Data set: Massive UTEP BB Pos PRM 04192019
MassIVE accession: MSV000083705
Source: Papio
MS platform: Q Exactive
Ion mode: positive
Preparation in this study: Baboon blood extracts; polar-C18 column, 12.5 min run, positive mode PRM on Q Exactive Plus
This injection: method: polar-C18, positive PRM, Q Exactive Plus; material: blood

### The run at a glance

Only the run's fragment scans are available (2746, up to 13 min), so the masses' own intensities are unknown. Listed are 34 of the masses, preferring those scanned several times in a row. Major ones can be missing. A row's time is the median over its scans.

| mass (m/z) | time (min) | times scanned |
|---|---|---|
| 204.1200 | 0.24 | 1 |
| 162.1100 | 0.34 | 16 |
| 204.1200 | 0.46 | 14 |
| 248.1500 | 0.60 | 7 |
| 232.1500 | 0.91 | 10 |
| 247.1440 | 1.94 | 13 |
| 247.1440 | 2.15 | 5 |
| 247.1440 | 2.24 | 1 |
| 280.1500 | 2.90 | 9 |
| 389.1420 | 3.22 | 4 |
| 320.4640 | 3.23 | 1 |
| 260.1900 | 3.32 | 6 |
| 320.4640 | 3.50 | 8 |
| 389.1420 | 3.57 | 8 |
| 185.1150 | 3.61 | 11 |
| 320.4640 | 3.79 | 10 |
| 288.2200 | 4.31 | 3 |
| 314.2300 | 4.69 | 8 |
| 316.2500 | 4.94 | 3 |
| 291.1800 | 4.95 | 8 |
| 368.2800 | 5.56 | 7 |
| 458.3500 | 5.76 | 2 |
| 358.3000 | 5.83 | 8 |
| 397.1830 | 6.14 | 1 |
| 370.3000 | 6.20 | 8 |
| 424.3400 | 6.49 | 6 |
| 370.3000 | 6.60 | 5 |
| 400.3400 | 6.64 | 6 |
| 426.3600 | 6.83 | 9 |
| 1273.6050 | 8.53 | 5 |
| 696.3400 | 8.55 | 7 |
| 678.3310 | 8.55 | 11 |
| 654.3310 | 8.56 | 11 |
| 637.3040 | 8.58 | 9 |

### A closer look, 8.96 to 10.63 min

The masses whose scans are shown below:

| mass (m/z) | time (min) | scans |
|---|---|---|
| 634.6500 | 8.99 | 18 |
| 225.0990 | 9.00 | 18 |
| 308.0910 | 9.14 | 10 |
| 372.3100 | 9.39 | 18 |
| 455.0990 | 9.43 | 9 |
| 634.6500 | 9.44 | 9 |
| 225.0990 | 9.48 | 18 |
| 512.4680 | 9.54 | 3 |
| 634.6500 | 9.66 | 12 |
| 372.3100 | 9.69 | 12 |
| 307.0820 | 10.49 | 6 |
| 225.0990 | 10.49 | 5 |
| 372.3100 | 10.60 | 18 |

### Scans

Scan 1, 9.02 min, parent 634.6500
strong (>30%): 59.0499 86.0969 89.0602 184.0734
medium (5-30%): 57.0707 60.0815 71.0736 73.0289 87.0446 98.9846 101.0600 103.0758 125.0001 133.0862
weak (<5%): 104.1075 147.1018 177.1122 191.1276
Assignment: By mass alone: 89.0602 C4H9O2+, 87.0446 C4H7O2+, 86.0969 C5H12N+, 73.0289 C3H5O2+, 60.0815 C3H10N+, 59.0499 C3H7O+, 57.0707 C4H9+.

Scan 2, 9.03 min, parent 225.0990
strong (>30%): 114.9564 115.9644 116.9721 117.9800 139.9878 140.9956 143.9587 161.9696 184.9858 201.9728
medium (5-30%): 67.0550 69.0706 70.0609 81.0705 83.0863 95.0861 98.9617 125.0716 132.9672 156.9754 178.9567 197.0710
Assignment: Likely inorganic or metal-containing ion. This scan alone may not settle the call. (p = 0.78)

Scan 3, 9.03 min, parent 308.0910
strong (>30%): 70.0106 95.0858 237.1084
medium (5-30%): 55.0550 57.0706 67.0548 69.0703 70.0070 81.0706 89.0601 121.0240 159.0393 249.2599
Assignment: Tentative composition C18H14NO4+. This scan alone may not settle the call.

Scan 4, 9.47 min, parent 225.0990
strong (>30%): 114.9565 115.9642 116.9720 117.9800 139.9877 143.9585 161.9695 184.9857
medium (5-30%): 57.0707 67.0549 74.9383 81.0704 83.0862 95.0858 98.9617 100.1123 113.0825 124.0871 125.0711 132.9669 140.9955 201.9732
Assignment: Likely inorganic or metal-containing ion. This scan alone may not settle the call. (p = 0.78)

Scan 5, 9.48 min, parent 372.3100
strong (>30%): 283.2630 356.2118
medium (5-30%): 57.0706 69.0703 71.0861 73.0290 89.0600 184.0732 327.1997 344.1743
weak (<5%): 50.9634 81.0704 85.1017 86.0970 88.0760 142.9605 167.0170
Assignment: Tentative composition C21H42NO4+. This scan alone may not settle the call. (p = 0.70).
Fragment ions:
57.0706 C4H9+
69.0703 C5H9+
71.0861 C5H11+
73.0290 C3H5O2+
81.0704 C6H9+
85.1017 C6H13+
88.0760 C4H10NO+
283.2630 C18H35O2+ loss of C3H7NO2

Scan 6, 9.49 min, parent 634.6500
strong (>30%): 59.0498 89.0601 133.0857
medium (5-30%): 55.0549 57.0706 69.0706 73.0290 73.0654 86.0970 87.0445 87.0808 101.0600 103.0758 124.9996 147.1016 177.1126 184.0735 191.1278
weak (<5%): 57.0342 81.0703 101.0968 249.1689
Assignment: By mass alone: 89.0601 C4H9O2+, 87.0445 C4H7O2+, 86.0970 C5H12N+, 73.0290 C3H5O2+, 69.0706 C5H9+, 59.0498 C3H7O+, 57.0706 C4H9+, 55.0549 C4H7+.

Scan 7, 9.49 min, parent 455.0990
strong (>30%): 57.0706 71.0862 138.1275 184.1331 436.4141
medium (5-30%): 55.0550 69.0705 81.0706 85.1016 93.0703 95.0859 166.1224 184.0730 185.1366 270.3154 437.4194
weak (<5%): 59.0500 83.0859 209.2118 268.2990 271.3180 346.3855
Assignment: By mass alone: 95.0859 C7H11+, 93.0703 C7H9+, 85.1016 C6H13+, 81.0706 C6H9+, 71.0862 C5H11+, 69.0705 C5H9+, 57.0706 C4H9+, 55.0550 C4H7+.

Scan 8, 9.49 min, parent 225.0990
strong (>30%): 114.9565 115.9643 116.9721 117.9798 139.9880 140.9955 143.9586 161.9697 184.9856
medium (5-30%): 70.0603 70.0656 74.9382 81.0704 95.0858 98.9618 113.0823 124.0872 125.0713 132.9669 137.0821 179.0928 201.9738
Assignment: Likely inorganic or metal-containing ion. This scan alone may not settle the call. (p = 0.78)

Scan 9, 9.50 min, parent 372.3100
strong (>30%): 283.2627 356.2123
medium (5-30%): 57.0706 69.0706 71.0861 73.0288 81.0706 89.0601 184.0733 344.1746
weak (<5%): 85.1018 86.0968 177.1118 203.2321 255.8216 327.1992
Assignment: Tentative composition C21H42NO4+. This scan alone may not settle the call. (p = 0.70).
Fragment ions:
57.0706 C4H9+
69.0706 C5H9+
71.0861 C5H11+
73.0288 C3H5O2+
81.0706 C6H9+
85.1018 C6H13+
86.0968 C5H12N+
283.2627 C18H35O2+ loss of C3H7NO2

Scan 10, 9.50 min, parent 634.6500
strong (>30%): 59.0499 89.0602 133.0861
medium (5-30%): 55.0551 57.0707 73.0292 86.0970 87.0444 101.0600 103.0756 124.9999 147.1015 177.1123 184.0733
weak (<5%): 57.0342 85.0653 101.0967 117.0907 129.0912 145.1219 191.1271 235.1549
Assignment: By mass alone: 89.0602 C4H9O2+, 87.0444 C4H7O2+, 86.0970 C5H12N+, 73.0292 C3H5O2+, 59.0499 C3H7O+, 57.0707 C4H9+, 55.0551 C4H7+.

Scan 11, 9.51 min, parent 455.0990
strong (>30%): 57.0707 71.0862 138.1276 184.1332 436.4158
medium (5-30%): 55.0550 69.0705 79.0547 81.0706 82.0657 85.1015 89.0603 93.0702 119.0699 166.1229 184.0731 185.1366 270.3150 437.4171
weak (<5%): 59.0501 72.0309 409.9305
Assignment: By mass alone: 119.0699 C5H11O3+, 93.0702 C7H9+, 89.0603 C4H9O2+, 85.1015 C6H13+, 82.0657 C5H8N+, 81.0706 C6H9+, 79.0547 C6H7+, 71.0862 C5H11+, 69.0705 C5H9+, 57.0707 C4H9+, 55.0550 C4H7+.

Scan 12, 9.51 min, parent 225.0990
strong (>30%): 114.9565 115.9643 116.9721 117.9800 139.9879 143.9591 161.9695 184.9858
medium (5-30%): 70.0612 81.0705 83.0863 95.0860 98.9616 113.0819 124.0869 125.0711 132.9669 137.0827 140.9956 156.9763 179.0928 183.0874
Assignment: Likely inorganic or metal-containing ion. This scan alone may not settle the call. (p = 0.78)

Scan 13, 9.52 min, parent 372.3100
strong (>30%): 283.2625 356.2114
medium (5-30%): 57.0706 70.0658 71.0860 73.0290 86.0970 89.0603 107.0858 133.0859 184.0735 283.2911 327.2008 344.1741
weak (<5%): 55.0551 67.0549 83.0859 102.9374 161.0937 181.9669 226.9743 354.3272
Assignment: Tentative composition C21H42NO4+. This scan alone may not settle the call. (p = 0.70).
Fragment ions:
55.0551 C4H7+
57.0706 C4H9+
67.0549 C5H7+
70.0658 C4H8N+
71.0860 C5H11+
73.0290 C3H5O2+
83.0859 C6H11+
86.0970 C5H12N+
107.0858 C8H11+
283.2625 C18H35O2+ loss of C3H7NO2

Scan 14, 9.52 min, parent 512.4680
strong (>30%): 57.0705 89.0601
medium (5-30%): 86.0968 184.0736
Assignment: Tentative composition C31H62NO4+. This scan alone may not settle the call. (p = 0.87).
Fragment ions:
57.0705 C4H9+
86.0968 C5H12N+

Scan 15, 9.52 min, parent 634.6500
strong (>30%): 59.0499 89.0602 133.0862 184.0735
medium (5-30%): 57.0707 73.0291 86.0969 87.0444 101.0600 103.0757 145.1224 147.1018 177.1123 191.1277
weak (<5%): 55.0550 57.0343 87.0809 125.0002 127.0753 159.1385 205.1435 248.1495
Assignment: By mass alone: 89.0602 C4H9O2+, 87.0444 C4H7O2+, 86.0969 C5H12N+, 73.0291 C3H5O2+, 59.0499 C3H7O+, 57.0707 C4H9+.

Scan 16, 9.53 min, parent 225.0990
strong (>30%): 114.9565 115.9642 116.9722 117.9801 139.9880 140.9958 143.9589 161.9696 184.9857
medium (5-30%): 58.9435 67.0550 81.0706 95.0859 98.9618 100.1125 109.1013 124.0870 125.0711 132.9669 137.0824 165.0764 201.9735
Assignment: Likely inorganic or metal-containing ion. This scan alone may not settle the call. (p = 0.78)

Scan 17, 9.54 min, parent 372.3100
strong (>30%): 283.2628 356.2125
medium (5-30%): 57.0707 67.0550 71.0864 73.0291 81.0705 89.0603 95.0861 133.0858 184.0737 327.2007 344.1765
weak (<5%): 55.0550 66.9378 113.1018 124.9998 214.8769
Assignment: Tentative composition C21H42NO4+. (p = 0.72).
Fragment ions:
57.0707 C4H9+
67.0550 C5H7+
71.0864 C5H11+
73.0291 C3H5O2+
81.0705 C6H9+
95.0861 C7H11+
283.2628 C18H35O2+ loss of C3H7NO2

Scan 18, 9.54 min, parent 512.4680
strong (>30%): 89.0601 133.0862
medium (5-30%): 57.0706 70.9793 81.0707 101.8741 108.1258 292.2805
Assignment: Tentative composition C31H62NO4+. (p = 0.58).
Fragment ions:
57.0706 C4H9+
81.0707 C6H9+

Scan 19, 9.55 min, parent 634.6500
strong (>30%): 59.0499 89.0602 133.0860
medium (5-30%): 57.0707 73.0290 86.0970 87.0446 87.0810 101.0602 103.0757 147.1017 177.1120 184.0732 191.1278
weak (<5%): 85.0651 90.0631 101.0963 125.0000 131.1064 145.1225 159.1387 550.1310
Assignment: By mass alone: 89.0602 C4H9O2+, 87.0446 C4H7O2+, 86.0970 C5H12N+, 73.0290 C3H5O2+, 59.0499 C3H7O+, 57.0707 C4H9+.

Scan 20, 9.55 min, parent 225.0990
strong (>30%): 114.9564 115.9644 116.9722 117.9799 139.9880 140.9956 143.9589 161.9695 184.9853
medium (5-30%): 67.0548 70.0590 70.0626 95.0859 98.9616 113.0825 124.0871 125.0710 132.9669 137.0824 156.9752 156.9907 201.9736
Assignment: Likely inorganic or metal-containing ion. This scan alone may not settle the call. (p = 0.78)

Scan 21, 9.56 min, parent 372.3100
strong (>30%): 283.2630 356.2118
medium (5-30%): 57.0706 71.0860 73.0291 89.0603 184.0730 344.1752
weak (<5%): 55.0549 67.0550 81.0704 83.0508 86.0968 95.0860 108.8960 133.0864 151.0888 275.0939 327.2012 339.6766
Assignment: Tentative composition C21H42NO4+. (p = 0.72).
Fragment ions:
55.0549 C4H7+
57.0706 C4H9+
71.0860 C5H11+
73.0291 C3H5O2+
95.0860 C7H11+
283.2630 C18H35O2+ loss of C3H7NO2

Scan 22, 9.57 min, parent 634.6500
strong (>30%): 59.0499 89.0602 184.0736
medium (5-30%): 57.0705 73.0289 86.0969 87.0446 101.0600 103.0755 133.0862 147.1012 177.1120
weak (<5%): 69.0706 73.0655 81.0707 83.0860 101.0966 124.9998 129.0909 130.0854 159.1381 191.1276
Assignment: By mass alone: 89.0602 C4H9O2+, 87.0446 C4H7O2+, 86.0969 C5H12N+, 73.0289 C3H5O2+, 59.0499 C3H7O+, 57.0705 C4H9+.

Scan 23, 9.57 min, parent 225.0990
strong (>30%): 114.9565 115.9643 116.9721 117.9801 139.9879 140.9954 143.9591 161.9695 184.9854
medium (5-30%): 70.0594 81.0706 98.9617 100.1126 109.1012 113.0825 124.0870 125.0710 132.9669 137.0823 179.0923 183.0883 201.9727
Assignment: Likely inorganic or metal-containing ion. This scan alone may not settle the call. (p = 0.78)

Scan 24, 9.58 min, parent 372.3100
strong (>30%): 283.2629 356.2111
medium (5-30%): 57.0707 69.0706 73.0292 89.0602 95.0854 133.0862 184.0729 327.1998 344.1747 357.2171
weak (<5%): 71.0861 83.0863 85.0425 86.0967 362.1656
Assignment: Tentative composition C21H42NO4+. This scan alone may not settle the call. (p = 0.70).
Fragment ions:
57.0707 C4H9+
69.0706 C5H9+
73.0292 C3H5O2+
83.0863 C6H11+
95.0854 C7H11+
283.2629 C18H35O2+ loss of C3H7NO2

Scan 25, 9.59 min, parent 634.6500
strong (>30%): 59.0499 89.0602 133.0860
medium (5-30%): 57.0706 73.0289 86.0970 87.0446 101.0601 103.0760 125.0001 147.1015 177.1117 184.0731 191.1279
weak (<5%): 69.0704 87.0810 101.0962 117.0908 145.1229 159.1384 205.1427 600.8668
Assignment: By mass alone: 89.0602 C4H9O2+, 87.0446 C4H7O2+, 86.0970 C5H12N+, 73.0289 C3H5O2+, 59.0499 C3H7O+, 57.0706 C4H9+.

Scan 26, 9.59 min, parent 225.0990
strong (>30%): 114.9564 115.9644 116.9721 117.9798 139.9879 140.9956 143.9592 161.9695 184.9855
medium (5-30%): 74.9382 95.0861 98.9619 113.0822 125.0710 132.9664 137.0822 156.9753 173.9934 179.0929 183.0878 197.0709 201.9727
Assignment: Likely inorganic or metal-containing ion. This scan alone may not settle the call. (p = 0.78)

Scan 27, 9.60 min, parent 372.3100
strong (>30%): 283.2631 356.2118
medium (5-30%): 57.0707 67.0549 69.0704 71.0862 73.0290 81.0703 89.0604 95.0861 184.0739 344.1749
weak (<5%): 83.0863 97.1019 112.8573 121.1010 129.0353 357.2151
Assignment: Tentative composition C21H42NO4+. This scan alone may not settle the call. (p = 0.70).
Fragment ions:
57.0707 C4H9+
67.0549 C5H7+
69.0704 C5H9+
71.0862 C5H11+
73.0290 C3H5O2+
81.0703 C6H9+
83.0863 C6H11+
95.0861 C7H11+
121.1010 C9H13+
283.2631 C18H35O2+ loss of C3H7NO2

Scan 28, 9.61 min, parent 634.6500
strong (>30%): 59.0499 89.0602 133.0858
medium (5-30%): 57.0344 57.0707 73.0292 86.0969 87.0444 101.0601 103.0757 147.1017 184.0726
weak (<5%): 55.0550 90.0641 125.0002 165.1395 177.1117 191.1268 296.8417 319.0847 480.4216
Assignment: By mass alone: 89.0602 C4H9O2+, 87.0444 C4H7O2+, 86.0969 C5H12N+, 73.0292 C3H5O2+, 59.0499 C3H7O+, 57.0707 C4H9+, 57.0344 C3H5O+.

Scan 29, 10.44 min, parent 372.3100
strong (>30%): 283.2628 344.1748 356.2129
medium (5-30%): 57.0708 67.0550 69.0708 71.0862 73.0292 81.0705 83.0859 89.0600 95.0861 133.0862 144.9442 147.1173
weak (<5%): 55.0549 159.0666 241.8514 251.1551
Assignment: Tentative composition C21H42NO4+. This scan alone may not settle the call. (p = 0.85).
Fragment ions:
55.0549 C4H7+
57.0708 C4H9+
67.0550 C5H7+
69.0708 C5H9+
71.0862 C5H11+
73.0292 C3H5O2+
81.0705 C6H9+
83.0859 C6H11+
95.0861 C7H11+
147.1173 C11H15+
159.0666 C7H11O4+
283.2628 C18H35O2+ loss of C3H7NO2

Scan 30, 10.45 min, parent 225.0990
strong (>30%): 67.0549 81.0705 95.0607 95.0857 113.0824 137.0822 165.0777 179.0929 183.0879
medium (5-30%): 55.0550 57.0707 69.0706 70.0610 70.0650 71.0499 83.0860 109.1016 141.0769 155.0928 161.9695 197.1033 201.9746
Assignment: Ion C9H13N4O3+, likely [M+H]+ of C9H12N4O3; structure open. This scan alone may not settle the call. (p = 0.78).
Fragment ions:
55.0550 C4H7+
57.0707 C4H9+
67.0549 C5H7+
69.0706 C5H9+
70.0650 C4H8N+
71.0499 C4H7O+
81.0705 C6H9+
83.0860 C6H11+
95.0607 C5H7N2+
95.0857 C7H11+
113.0824 C4H9N4+
137.0822 C6H9N4+ loss of C3H4O3
141.0769 C5H9N4O+ loss of C4H4O2
155.0928 C6H11N4O+ loss of C3H2O2
165.0777 C7H9N4O+ loss of C2H4O2
179.0929 C8H11N4O+ loss of CH2O2
183.0879 C7H11N4O2+ loss of C2H2O
197.1033 C8H13N4O2+ loss of CO

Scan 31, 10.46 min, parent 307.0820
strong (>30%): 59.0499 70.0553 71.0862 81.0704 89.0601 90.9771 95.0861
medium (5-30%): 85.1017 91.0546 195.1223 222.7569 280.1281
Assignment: Tentative composition C16H11N4O3+. The call may need more than this one scan.

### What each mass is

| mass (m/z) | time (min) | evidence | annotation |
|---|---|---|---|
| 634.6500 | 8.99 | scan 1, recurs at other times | unknown (perhaps background, or a peak's tail) |
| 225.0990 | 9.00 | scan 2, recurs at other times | probably an inorganic or metal-containing ion (perhaps background, or a peak's tail) |
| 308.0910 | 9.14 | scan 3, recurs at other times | tentatively C18H14NO4+ (perhaps background, or a peak's tail) |
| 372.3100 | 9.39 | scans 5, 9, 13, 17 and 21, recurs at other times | tentatively C21H42NO4+ (perhaps background, or a peak's tail) |
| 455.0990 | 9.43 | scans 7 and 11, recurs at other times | unknown (perhaps background, or a peak's tail) |
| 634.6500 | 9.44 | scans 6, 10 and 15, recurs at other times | unknown (perhaps background, or a peak's tail) |
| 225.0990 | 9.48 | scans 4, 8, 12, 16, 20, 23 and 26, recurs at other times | probably an inorganic or metal-containing ion (perhaps background, or a peak's tail) |
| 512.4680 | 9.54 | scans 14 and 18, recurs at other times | tentatively C31H62NO4+ (perhaps background, or a peak's tail) |
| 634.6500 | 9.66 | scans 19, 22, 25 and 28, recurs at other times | unknown (perhaps background, or a peak's tail) |
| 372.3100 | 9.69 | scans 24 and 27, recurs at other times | tentatively C21H42NO4+ (perhaps background, or a peak's tail) |
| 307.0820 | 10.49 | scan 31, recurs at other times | tentatively C16H11N4O3+ (perhaps background, or a peak's tail) |
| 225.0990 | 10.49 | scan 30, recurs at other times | probably C9H12N4O3 [M+H]+ (perhaps background, or a peak's tail) |
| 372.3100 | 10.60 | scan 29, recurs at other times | tentatively C21H42NO4+ (perhaps background, or a peak's tail) |